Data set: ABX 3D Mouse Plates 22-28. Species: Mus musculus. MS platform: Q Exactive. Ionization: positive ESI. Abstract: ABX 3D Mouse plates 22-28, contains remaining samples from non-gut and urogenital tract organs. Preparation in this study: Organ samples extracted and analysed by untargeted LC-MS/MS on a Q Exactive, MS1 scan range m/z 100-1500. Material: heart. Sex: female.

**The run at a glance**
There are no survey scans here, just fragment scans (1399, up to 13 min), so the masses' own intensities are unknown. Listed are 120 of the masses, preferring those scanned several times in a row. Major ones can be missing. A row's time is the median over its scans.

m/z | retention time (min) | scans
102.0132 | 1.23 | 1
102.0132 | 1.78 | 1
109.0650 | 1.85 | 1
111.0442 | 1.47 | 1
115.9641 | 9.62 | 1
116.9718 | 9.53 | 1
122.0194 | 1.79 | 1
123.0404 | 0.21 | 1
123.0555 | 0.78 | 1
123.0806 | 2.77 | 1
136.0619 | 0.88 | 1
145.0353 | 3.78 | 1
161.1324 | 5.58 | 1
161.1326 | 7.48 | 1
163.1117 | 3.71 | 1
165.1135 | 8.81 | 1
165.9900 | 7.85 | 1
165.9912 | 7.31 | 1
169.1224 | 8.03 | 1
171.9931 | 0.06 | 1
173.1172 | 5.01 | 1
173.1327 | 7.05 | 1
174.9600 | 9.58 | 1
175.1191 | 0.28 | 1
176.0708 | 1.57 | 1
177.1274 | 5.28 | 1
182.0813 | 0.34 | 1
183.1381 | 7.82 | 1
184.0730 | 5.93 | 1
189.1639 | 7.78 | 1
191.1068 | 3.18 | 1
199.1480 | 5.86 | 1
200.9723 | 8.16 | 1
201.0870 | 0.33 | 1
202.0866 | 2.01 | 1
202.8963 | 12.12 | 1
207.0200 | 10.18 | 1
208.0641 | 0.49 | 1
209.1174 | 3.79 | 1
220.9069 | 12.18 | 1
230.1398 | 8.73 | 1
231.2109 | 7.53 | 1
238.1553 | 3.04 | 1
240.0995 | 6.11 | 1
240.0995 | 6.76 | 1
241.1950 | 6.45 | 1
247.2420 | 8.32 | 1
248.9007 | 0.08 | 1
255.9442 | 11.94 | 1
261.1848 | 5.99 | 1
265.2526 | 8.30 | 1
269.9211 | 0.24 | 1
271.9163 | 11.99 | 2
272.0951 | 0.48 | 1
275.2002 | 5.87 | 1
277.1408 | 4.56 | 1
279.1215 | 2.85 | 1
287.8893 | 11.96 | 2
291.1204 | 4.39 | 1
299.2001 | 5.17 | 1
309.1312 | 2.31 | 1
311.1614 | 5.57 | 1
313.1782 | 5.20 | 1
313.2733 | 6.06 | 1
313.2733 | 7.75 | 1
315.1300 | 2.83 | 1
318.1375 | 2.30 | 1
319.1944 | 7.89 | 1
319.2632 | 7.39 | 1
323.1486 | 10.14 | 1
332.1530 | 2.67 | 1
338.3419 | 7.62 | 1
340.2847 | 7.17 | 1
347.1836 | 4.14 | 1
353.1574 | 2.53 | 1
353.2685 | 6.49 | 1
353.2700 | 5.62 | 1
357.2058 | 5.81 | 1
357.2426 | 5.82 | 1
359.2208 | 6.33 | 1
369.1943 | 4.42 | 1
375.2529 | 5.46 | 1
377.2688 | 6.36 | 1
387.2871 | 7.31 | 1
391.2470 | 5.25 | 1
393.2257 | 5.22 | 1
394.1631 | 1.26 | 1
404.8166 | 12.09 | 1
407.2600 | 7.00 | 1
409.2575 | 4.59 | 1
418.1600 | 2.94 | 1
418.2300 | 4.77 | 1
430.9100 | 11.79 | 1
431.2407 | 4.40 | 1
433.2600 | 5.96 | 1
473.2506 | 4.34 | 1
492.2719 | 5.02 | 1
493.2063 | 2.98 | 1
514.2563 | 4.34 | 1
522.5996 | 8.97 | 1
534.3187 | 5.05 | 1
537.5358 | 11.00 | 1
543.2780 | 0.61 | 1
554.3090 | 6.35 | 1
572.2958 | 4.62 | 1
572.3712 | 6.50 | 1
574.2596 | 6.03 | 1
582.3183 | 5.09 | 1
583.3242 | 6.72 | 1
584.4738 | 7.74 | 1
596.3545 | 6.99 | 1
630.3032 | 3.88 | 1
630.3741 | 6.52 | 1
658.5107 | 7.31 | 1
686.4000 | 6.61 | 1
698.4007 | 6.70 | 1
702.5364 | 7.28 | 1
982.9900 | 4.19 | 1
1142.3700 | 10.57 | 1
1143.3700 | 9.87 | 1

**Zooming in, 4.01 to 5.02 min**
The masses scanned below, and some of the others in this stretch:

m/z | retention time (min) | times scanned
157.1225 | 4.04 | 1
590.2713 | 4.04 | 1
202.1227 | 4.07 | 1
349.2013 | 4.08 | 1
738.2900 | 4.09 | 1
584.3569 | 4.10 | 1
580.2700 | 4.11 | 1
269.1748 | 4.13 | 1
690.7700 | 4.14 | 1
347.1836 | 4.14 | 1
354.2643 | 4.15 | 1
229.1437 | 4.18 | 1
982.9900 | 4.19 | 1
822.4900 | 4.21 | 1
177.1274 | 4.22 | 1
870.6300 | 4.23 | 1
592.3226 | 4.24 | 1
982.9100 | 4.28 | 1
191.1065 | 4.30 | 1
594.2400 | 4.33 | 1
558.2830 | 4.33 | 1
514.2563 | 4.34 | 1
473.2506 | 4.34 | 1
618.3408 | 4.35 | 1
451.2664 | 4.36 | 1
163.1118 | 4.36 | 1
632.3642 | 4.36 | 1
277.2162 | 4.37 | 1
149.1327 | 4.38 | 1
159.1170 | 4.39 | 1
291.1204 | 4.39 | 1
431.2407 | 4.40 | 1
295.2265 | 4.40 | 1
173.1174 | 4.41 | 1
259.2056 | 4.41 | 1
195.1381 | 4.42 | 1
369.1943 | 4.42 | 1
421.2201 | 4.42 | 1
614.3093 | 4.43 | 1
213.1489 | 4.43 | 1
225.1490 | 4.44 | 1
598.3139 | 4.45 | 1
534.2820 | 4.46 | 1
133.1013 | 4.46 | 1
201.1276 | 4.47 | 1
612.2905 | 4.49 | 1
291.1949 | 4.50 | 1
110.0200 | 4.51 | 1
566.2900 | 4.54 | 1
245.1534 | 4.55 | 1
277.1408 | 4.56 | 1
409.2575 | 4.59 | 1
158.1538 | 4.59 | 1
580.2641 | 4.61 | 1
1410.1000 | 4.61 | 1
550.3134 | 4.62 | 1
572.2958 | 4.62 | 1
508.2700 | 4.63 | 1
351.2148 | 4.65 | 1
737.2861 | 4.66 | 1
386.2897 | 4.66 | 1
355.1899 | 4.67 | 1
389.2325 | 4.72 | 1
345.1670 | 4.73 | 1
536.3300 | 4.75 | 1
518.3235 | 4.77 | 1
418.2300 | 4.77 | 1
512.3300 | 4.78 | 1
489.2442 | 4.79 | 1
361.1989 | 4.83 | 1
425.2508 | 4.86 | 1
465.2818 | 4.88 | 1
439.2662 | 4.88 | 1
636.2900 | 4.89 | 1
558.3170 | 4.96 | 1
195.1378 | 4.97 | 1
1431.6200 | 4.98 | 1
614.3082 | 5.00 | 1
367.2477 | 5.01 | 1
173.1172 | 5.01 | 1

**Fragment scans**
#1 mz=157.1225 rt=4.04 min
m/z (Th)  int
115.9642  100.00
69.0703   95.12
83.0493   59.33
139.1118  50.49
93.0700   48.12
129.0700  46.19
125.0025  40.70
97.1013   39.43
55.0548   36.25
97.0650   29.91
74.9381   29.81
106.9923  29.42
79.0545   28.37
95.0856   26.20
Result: Ion C9H17O2+, likely [M+H]+ of C9H16O2; structure open.
Peak formulas, by exact mass:
  55.0548 C4H7+
  69.0703 C5H9+
  79.0545 C6H7+
  83.0493 C5H7O+
  93.0700 C7H9+
  95.0856 C7H11+
  97.0650 C6H9O+
  97.1013 C7H13+
  139.1118 C9H15O+
Ranked candidates for C9H16O2 [M+H]+:
  Delta-nonalactone, CCCCC1CCCC(=O)O1 10%
  not listed 90%

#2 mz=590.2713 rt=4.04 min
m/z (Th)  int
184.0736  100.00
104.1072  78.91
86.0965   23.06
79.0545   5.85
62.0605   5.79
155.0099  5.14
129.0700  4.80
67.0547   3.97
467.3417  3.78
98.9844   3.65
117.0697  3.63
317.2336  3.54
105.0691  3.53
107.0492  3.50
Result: Fragments with one fitting formula: 104.1072 C5H14NO+, 86.0965 C5H12N+, 79.0545 C6H7+, 62.0605 C2H8NO+. Commonly read as 104.1072 (choline), though other structures fit.

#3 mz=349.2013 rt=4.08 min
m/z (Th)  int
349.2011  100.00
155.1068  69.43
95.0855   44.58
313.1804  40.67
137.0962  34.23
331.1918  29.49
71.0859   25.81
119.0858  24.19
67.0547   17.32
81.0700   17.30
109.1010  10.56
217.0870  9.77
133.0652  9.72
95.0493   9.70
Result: The ion is C20H29O5+.
Peak formulas, by exact mass:
  67.0547 C5H7+
  71.0859 C5H11+
  81.0700 C6H9+
  95.0493 C6H7O+
  95.0855 C7H11+
  109.1010 C8H13+
  119.0858 C9H11+
  133.0652 C9H9O+
  137.0962 C9H13O+
  155.1068 C9H15O2+
  217.0870 C13H13O3+
  313.1804 C20H25O3+
  331.1918 C20H27O4+
  349.2011 C20H29O5+ precursor

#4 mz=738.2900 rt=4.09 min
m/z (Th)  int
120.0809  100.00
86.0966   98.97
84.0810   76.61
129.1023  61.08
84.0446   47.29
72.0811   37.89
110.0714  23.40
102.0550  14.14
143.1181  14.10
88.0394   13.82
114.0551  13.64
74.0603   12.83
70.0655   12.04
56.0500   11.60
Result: Fragments with one fitting formula: 143.1181 C7H15N2O+, 129.1023 C6H13N2O+, 120.0809 C8H10N+, 114.0551 C5H8NO2+, 110.0714 C5H8N3+, 102.0550 C4H8NO2+, 88.0394 C3H6NO2+, 86.0966 C5H12N+, 84.0810 C5H10N+, 84.0446 C4H6NO+, 74.0603 C3H8NO+, 72.0811 C4H10N+, 70.0655 C4H8N+, 56.0500 C3H6N+. Commonly read as 120.0809 (phenylalanine immonium), 110.0714 (histidine immonium), 86.0966 (leucine or isoleucine immonium), though other structures fit.

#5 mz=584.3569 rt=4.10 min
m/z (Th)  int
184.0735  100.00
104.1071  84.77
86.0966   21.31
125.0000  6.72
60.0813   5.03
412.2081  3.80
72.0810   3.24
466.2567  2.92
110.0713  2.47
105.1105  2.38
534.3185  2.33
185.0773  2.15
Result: Fragments with one fitting formula: 104.1071 C5H14NO+, 86.0966 C5H12N+, 60.0813 C3H10N+. Commonly read as 104.1071 (choline), though other structures fit.

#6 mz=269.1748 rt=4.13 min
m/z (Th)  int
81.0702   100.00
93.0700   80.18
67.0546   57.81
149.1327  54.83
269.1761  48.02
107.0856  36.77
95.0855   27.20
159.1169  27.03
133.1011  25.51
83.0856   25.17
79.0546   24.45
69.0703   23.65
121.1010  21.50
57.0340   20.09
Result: The ion is C15H25O4+.
Peak formulas, by exact mass:
  57.0340 C3H5O+
  67.0546 C5H7+
  69.0703 C5H9+
  79.0546 C6H7+
  81.0702 C6H9+
  83.0856 C6H11+
  93.0700 C7H9+
  95.0855 C7H11+
  107.0856 C8H11+
  121.1010 C9H13+
  133.1011 C10H13+
  149.1327 C11H17+
  159.1169 C12H15+
  269.1761 C15H25O4+ precursor

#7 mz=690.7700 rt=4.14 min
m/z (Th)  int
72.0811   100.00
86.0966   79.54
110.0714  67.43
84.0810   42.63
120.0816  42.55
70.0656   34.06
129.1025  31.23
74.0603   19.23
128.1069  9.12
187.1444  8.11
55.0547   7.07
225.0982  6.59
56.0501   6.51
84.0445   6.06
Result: Fragments with one fitting formula: 129.1025 C6H13N2O+, 128.1069 C7H14NO+, 120.0816 C8H10N+, 110.0714 C5H8N3+, 86.0966 C5H12N+, 84.0810 C5H10N+, 84.0445 C4H6NO+, 74.0603 C3H8NO+, 72.0811 C4H10N+, 70.0656 C4H8N+, 56.0501 C3H6N+, 55.0547 C4H7+. Commonly read as 120.0816 (phenylalanine immonium), 110.0714 (histidine immonium), 86.0966 (leucine or isoleucine immonium), though other structures fit.

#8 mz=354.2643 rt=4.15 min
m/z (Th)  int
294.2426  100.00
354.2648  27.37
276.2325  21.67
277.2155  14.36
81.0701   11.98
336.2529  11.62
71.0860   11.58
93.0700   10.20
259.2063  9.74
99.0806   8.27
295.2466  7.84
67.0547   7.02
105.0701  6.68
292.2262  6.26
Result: The ion is C20H36NO4+.
Peak formulas, by exact mass:
  67.0547 C5H7+
  71.0860 C5H11+
  81.0701 C6H9+
  93.0700 C7H9+
  99.0806 C6H11O+
  105.0701 C8H9+
  259.2063 C18H27O+
  276.2325 C18H30NO+
  277.2155 C18H29O2+
  292.2262 C18H30NO2+
  294.2426 C18H32NO2+
  336.2529 C20H34NO3+
  354.2648 C20H36NO4+ precursor

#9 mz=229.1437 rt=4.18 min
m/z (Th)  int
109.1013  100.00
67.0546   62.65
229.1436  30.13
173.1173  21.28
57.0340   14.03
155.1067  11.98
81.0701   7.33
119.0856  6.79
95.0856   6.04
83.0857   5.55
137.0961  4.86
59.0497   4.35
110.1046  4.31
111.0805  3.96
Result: Ion C12H21O4+, likely [M+H]+ of C12H20O4; structure open.
Peak formulas, by exact mass:
  57.0340 C3H5O+
  59.0497 C3H7O+
  67.0546 C5H7+
  81.0701 C6H9+
  83.0857 C6H11+
  95.0856 C7H11+
  109.1013 C8H13+
  119.0856 C9H11+
  137.0961 C9H13O+
  155.1067 C9H15O2+
  173.1173 C9H17O3+
  229.1436 C12H21O4+ precursor

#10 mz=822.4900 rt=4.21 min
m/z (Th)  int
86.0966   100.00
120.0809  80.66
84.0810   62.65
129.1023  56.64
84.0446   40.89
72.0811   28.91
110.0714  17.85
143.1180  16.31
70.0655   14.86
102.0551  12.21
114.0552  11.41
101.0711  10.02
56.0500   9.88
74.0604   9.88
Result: Fragments with one fitting formula: 143.1180 C7H15N2O+, 129.1023 C6H13N2O+, 120.0809 C8H10N+, 114.0552 C5H8NO2+, 110.0714 C5H8N3+, 102.0551 C4H8NO2+, 101.0711 C4H9N2O+, 86.0966 C5H12N+, 84.0810 C5H10N+, 84.0446 C4H6NO+, 74.0604 C3H8NO+, 72.0811 C4H10N+, 70.0655 C4H8N+, 56.0500 C3H6N+. Commonly read as 120.0809 (phenylalanine immonium), 110.0714 (histidine immonium), 86.0966 (leucine or isoleucine immonium), though other structures fit.

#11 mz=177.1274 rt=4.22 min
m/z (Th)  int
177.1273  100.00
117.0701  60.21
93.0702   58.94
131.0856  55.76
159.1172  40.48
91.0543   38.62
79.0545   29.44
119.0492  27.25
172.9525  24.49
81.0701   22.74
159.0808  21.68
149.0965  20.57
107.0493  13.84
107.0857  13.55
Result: The ion is C12H17O+.
Peak formulas, by exact mass:
  79.0545 C6H7+
  81.0701 C6H9+
  91.0543 C7H7+
  93.0702 C7H9+
  107.0493 C7H7O+
  107.0857 C8H11+
  117.0701 C9H9+
  119.0492 C8H7O+
  131.0856 C10H11+
  149.0965 C10H13O+
  159.1172 C12H15+
  177.1273 C12H17O+ precursor

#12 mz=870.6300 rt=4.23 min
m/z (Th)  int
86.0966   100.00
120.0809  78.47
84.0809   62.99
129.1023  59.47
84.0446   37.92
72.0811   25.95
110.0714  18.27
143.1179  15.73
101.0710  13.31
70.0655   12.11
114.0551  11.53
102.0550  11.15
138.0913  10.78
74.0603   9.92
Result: Fragments with one fitting formula: 143.1179 C7H15N2O+, 138.0913 C8H12NO+, 129.1023 C6H13N2O+, 120.0809 C8H10N+, 114.0551 C5H8NO2+, 110.0714 C5H8N3+, 102.0550 C4H8NO2+, 101.0710 C4H9N2O+, 86.0966 C5H12N+, 84.0809 C5H10N+, 84.0446 C4H6NO+, 74.0603 C3H8NO+, 72.0811 C4H10N+, 70.0655 C4H8N+. Commonly read as 120.0809 (phenylalanine immonium), 110.0714 (histidine immonium), 86.0966 (leucine or isoleucine immonium), though other structures fit.

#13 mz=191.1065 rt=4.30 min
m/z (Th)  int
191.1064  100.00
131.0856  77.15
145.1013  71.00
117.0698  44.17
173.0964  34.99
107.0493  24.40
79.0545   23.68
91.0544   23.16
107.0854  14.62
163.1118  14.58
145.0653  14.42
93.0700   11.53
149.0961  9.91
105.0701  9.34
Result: The ion is C12H15O2+. Possibly formed in the source.
Peak formulas, by exact mass:
  79.0545 C6H7+
  91.0544 C7H7+
  93.0700 C7H9+
  105.0701 C8H9+
  107.0493 C7H7O+
  107.0854 C8H11+
  117.0698 C9H9+
  131.0856 C10H11+
  145.0653 C10H9O+
  145.1013 C11H13+
  149.0961 C10H13O+
  163.1118 C11H15O+
  173.0964 C12H13O+
  191.1064 C12H15O2+ precursor

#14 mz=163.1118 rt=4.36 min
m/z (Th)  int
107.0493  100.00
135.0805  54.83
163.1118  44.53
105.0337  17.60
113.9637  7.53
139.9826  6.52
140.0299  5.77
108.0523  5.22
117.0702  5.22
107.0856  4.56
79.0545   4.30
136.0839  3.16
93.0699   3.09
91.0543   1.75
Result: The ion is C11H15O+.
Peak formulas, by exact mass:
  79.0545 C6H7+
  105.0337 C7H5O+
  107.0493 C7H7O+
  107.0856 C8H11+
  117.0702 C9H9+
  135.0805 C9H11O+
  163.1118 C11H15O+ precursor

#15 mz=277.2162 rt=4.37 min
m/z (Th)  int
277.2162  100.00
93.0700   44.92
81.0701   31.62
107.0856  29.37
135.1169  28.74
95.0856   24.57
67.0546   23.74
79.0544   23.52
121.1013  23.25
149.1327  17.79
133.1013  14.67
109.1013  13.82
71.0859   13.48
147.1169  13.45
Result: The ion is C18H29O2+.
Peak formulas, by exact mass:
  67.0546 C5H7+
  71.0859 C5H11+
  79.0544 C6H7+
  81.0701 C6H9+
  93.0700 C7H9+
  95.0856 C7H11+
  107.0856 C8H11+
  109.1013 C8H13+
  121.1013 C9H13+
  133.1013 C10H13+
  135.1169 C10H15+
  147.1169 C11H15+
  149.1327 C11H17+
  277.2162 C18H29O2+ precursor

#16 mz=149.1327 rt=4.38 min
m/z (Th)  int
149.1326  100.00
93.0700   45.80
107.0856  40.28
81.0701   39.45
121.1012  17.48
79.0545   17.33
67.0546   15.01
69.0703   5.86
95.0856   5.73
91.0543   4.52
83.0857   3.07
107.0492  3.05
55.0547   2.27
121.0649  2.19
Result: The ion is C11H17+.
Peak formulas, by exact mass:
  55.0547 C4H7+
  67.0546 C5H7+
  69.0703 C5H9+
  79.0545 C6H7+
  81.0701 C6H9+
  83.0857 C6H11+
  91.0543 C7H7+
  93.0700 C7H9+
  95.0856 C7H11+
  107.0856 C8H11+
  121.1012 C9H13+
  149.1326 C11H17+ precursor

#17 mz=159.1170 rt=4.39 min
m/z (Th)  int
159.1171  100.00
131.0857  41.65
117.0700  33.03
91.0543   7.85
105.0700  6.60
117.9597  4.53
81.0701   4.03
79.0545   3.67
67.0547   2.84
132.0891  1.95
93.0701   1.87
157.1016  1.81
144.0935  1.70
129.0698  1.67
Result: The ion is C12H15+.
Peak formulas, by exact mass:
  67.0547 C5H7+
  79.0545 C6H7+
  81.0701 C6H9+
  91.0543 C7H7+
  93.0701 C7H9+
  105.0700 C8H9+
  117.0700 C9H9+
  129.0698 C10H9+
  131.0857 C10H11+
  159.1171 C12H15+ precursor

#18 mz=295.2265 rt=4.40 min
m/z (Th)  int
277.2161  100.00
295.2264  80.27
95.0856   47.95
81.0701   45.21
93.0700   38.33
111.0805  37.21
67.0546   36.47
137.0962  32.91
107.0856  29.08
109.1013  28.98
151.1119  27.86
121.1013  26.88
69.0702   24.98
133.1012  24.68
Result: The ion is C18H31O3+.
Peak formulas, by exact mass:
  67.0546 C5H7+
  69.0702 C5H9+
  81.0701 C6H9+
  93.0700 C7H9+
  95.0856 C7H11+
  107.0856 C8H11+
  109.1013 C8H13+
  111.0805 C7H11O+
  121.1013 C9H13+
  133.1012 C10H13+
  137.0962 C9H13O+
  151.1119 C10H15O+
  277.2161 C18H29O2+
  295.2264 C18H31O3+ precursor

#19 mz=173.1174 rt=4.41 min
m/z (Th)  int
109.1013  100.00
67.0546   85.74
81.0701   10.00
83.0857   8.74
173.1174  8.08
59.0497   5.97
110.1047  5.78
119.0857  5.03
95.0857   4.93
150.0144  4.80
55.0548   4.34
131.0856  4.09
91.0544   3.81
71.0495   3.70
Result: The ion is C9H17O3+.
Peak formulas, by exact mass:
  55.0548 C4H7+
  59.0497 C3H7O+
  67.0546 C5H7+
  81.0701 C6H9+
  83.0857 C6H11+
  95.0857 C7H11+
  109.1013 C8H13+
  119.0857 C9H11+
  173.1174 C9H17O3+ precursor

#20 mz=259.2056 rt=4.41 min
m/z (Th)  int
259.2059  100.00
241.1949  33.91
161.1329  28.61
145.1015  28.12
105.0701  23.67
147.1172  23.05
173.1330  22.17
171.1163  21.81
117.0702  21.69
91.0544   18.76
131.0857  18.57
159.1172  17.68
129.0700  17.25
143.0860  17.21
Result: The ion is C18H27O+. Likely class: Fatty Acyls.
Peak formulas, by exact mass:
  91.0544 C7H7+
  105.0701 C8H9+
  117.0702 C9H9+
  129.0700 C10H9+
  131.0857 C10H11+
  143.0860 C11H11+
  145.1015 C11H13+
  147.1172 C11H15+
  159.1172 C12H15+
  161.1329 C12H17+
  171.1163 C13H15+
  173.1330 C13H17+
  241.1949 C18H25+
  259.2059 C18H27O+ precursor

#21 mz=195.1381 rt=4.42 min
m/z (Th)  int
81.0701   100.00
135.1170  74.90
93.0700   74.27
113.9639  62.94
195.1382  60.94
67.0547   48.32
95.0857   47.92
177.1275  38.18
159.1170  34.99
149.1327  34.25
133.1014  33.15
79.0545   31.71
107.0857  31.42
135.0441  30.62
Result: The ion is C12H19O2+.
Peak formulas, by exact mass:
  67.0547 C5H7+
  79.0545 C6H7+
  81.0701 C6H9+
  93.0700 C7H9+
  95.0857 C7H11+
  107.0857 C8H11+
  133.1014 C10H13+
  135.1170 C10H15+
  149.1327 C11H17+
  159.1170 C12H15+
  177.1275 C12H17O+
  195.1382 C12H19O2+ precursor

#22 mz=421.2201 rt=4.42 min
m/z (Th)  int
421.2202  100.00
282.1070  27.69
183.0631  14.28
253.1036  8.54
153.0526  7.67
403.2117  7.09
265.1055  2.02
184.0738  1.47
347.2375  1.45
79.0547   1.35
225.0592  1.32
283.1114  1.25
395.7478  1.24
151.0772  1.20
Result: Ion C21H34NaO7+, likely [M+Na]+ of C21H34O7; structure open.
Peak formulas, by exact mass:
  79.0547 C6H7+
  153.0526 C6H10NaO3+
  183.0631 C7H12NaO4+
  265.1055 C12H18NaO5+
  421.2202 C21H34NaO7+ precursor

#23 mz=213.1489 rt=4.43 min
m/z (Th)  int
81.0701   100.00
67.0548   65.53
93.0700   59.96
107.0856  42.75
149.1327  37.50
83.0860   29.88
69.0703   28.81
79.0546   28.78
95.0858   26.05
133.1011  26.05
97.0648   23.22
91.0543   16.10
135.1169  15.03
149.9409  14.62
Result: The ion is C12H21O3+.
Peak formulas, by exact mass:
  67.0548 C5H7+
  69.0703 C5H9+
  79.0546 C6H7+
  81.0701 C6H9+
  83.0860 C6H11+
  91.0543 C7H7+
  93.0700 C7H9+
  95.0858 C7H11+
  97.0648 C6H9O+
  107.0856 C8H11+
  133.1011 C10H13+
  135.1169 C10H15+
  149.1327 C11H17+

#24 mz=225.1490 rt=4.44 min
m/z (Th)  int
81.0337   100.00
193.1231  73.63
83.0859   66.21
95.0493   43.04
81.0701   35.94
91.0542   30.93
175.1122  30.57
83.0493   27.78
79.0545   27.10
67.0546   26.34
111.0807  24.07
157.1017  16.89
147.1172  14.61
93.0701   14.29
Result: Ion C13H21O3+, likely [M+H]+ of C13H20O3; structure open.
Peak formulas, by exact mass:
  67.0546 C5H7+
  79.0545 C6H7+
  81.0337 C5H5O+
  81.0701 C6H9+
  83.0493 C5H7O+
  83.0859 C6H11+
  91.0542 C7H7+
  93.0701 C7H9+
  95.0493 C6H7O+
  111.0807 C7H11O+
  147.1172 C11H15+
  157.1017 C12H13+
  175.1122 C12H15O+
  193.1231 C12H17O2+
Ranked candidates for C13H20O3 [M+H]+:
  methyl 8-(furan-2-yl)octanoate, COC(=O)CCCCCCCc1ccco1 32%
  1-(furan-2-yl)-6-methoxy-6-methylheptan-3-one, COC(C)(C)CCC(=O)CCc1ccco1 4%
  not listed 64%

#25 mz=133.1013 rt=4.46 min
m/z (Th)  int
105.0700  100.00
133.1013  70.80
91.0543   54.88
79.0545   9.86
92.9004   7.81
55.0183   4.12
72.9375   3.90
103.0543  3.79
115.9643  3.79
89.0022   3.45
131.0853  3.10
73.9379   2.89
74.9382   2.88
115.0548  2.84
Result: The ion is C10H13+.
Peak formulas, by exact mass:
  79.0545 C6H7+
  91.0543 C7H7+
  105.0700 C8H9+
  133.1013 C10H13+ precursor

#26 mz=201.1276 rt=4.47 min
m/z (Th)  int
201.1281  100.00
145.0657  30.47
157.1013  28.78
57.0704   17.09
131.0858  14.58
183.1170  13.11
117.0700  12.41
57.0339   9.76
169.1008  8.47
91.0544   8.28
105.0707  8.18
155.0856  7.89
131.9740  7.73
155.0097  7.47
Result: The ion is C14H17O+.
Peak formulas, by exact mass:
  57.0339 C3H5O+
  57.0704 C4H9+
  91.0544 C7H7+
  105.0707 C8H9+
  117.0700 C9H9+
  131.0858 C10H11+
  145.0657 C10H9O+
  155.0856 C12H11+
  157.1013 C12H13+
  169.1008 C13H13+
  183.1170 C14H15+
  201.1281 C14H17O+ precursor

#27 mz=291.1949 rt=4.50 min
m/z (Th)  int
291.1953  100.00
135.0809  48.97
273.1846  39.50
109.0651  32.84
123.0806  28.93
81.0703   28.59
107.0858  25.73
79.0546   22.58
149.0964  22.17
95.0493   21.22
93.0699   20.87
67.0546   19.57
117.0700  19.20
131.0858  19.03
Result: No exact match. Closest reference: FA 18:3;O2 ([M+H-H2O]+ 293.2111), shifted by -2.0157 (-H2). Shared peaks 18, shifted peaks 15. That gives C18H27O3+. The link is tentative.
Peak formulas, by exact mass:
  67.0546 C5H7+
  79.0546 C6H7+
  81.0703 C6H9+
  93.0699 C7H9+
  95.0493 C6H7O+
  107.0858 C8H11+
  109.0651 C7H9O+
  117.0700 C9H9+
  123.0806 C8H11O+
  131.0858 C10H11+
  135.0809 C9H11O+
  149.0964 C10H13O+
  273.1846 C18H25O2+
  291.1953 C18H27O3+ precursor

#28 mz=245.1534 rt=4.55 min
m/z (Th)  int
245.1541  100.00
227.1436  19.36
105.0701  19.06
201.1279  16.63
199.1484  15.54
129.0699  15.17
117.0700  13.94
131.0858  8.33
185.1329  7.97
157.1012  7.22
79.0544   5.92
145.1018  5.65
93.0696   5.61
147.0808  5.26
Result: The ion is C16H21O2+.
Peak formulas, by exact mass:
  79.0544 C6H7+
  93.0696 C7H9+
  105.0701 C8H9+
  117.0700 C9H9+
  129.0699 C10H9+
  131.0858 C10H11+
  145.1018 C11H13+
  147.0808 C10H11O+
  157.1012 C12H13+
  185.1329 C14H17+
  199.1484 C15H19+
  201.1279 C14H17O+
  227.1436 C16H19O+
  245.1541 C16H21O2+ precursor

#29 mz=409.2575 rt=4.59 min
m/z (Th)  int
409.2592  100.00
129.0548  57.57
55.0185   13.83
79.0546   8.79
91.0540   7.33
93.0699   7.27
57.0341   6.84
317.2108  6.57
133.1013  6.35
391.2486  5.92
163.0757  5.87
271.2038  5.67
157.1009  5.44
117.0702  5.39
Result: Best ion formula, uncertain: C23H37O6+.
Peak formulas, by exact mass:
  55.0185 C3H3O+
  57.0341 C3H5O+
  79.0546 C6H7+
  91.0540 C7H7+
  93.0699 C7H9+
  117.0702 C9H9+
  129.0548 C6H9O3+
  133.1013 C10H13+
  157.1009 C12H13+
  163.0757 C10H11O2+
  317.2108 C20H29O3+
  391.2486 C23H35O5+
  409.2592 C23H37O6+ precursor

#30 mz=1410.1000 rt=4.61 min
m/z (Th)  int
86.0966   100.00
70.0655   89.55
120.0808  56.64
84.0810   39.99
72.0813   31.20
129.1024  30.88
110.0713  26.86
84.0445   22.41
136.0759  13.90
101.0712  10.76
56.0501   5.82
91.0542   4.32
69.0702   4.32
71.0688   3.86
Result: Fragments with one fitting formula: 136.0759 C8H10NO+, 129.1024 C6H13N2O+, 120.0808 C8H10N+, 110.0713 C5H8N3+, 101.0712 C4H9N2O+, 86.0966 C5H12N+, 84.0810 C5H10N+, 84.0445 C4H6NO+, 72.0813 C4H10N+, 70.0655 C4H8N+, 56.0501 C3H6N+. Commonly read as 120.0808 (phenylalanine immonium), 110.0713 (histidine immonium), 84.0810 (lysine or pipecolate immonium), though other structures fit.

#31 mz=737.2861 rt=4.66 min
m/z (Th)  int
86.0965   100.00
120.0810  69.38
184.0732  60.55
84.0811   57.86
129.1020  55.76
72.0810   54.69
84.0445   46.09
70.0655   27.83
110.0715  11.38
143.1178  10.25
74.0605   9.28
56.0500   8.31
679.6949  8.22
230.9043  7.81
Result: Fragments with one fitting formula: 120.0810 C8H10N+, 110.0715 C5H8N3+, 86.0965 C5H12N+, 84.0811 C5H10N+, 84.0445 C4H6NO+, 74.0605 C3H8NO+, 72.0810 C4H10N+, 70.0655 C4H8N+, 56.0500 C3H6N+. Commonly read as 120.0810 (phenylalanine immonium), 84.0811 (lysine or pipecolate immonium), 84.0445 (glutamate or glutamine fragment), though other structures fit. Ranked ion formulas (unconfirmed): C26H50N4O18P+, score 0.10.

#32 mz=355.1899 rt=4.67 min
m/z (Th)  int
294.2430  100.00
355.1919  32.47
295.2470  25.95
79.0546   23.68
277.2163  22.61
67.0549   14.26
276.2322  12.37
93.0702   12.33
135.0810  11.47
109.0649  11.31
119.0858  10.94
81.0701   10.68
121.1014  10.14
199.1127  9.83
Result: Best ion formula, uncertain: C22H27O4+.

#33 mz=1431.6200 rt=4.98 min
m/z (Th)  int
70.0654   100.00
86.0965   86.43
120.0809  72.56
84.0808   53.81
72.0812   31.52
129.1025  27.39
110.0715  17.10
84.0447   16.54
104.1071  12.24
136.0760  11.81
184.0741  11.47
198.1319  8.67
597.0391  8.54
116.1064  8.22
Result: Fragments with one fitting formula: 136.0760 C8H10NO+, 129.1025 C6H13N2O+, 120.0809 C8H10N+, 110.0715 C5H8N3+, 104.1071 C5H14NO+, 86.0965 C5H12N+, 84.0808 C5H10N+, 84.0447 C4H6NO+, 72.0812 C4H10N+, 70.0654 C4H8N+. Commonly read as 120.0809 (phenylalanine immonium), 110.0715 (histidine immonium), 84.0808 (lysine or pipecolate immonium), though other structures fit.

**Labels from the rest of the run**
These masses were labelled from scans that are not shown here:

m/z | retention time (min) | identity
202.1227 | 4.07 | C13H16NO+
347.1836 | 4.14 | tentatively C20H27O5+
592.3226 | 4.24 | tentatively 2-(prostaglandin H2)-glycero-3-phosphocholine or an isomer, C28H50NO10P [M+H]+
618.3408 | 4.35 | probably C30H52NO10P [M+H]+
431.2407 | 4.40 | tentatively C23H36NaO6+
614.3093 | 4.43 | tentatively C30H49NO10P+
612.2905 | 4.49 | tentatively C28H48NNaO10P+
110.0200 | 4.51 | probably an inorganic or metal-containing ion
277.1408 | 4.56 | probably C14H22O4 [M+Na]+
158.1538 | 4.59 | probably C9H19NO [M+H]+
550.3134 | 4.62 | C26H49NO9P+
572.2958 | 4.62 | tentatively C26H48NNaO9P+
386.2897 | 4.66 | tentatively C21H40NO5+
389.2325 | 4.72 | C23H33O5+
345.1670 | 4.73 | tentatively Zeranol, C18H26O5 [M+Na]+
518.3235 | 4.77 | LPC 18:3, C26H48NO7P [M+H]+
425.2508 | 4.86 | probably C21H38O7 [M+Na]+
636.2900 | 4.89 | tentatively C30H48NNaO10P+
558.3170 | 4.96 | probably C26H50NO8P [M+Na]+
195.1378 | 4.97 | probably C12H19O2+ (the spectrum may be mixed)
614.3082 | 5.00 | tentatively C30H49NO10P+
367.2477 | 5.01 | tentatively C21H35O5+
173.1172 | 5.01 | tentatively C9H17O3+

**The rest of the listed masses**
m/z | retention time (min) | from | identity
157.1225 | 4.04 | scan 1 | probably C9H16O2 [M+H]+
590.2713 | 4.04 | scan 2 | unassigned
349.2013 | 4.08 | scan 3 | C20H29O5+
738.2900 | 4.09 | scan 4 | unassigned
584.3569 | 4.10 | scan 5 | unassigned
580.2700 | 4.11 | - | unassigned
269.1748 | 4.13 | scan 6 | C15H25O4+
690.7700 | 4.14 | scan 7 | unassigned
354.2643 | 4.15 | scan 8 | C20H36NO4+
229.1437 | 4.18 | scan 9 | probably C12H20O4 [M+H]+
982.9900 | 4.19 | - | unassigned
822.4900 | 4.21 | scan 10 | unassigned
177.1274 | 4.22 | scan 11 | C12H17O+
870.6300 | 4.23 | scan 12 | unassigned
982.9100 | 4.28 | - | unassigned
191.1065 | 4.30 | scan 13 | C12H15O2+
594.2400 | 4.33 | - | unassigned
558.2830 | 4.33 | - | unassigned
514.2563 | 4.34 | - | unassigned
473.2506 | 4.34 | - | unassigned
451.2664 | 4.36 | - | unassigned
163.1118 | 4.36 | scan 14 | C11H15O+
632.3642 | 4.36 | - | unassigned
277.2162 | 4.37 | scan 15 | C18H29O2+
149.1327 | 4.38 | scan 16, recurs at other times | C11H17+ (perhaps background, or a peak's tail)
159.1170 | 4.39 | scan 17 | C12H15+
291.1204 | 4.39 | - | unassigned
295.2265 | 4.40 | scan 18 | C18H31O3+
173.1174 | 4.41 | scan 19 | C9H17O3+
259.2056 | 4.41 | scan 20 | C18H27O+
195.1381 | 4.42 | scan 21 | C12H19O2+
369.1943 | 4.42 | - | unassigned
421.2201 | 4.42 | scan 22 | probably C21H34O7 [M+Na]+
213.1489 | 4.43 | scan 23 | C12H21O3+
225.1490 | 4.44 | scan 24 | probably C13H20O3 [M+H]+
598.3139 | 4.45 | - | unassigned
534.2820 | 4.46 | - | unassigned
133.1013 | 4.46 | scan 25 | C10H13+
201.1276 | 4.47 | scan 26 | C14H17O+
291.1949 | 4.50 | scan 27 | C18H27O3+
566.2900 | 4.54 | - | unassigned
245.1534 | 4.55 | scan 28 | C16H21O2+
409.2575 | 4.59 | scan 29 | tentatively C23H37O6+
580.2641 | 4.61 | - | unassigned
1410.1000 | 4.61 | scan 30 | unassigned
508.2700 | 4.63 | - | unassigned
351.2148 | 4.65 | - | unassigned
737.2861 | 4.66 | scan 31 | unassigned
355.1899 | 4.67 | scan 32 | tentatively C22H27O4+
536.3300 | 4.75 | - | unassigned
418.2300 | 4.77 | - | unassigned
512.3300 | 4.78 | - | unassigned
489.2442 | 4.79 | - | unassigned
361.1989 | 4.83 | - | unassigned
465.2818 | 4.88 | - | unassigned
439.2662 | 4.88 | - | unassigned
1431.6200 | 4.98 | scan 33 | unassigned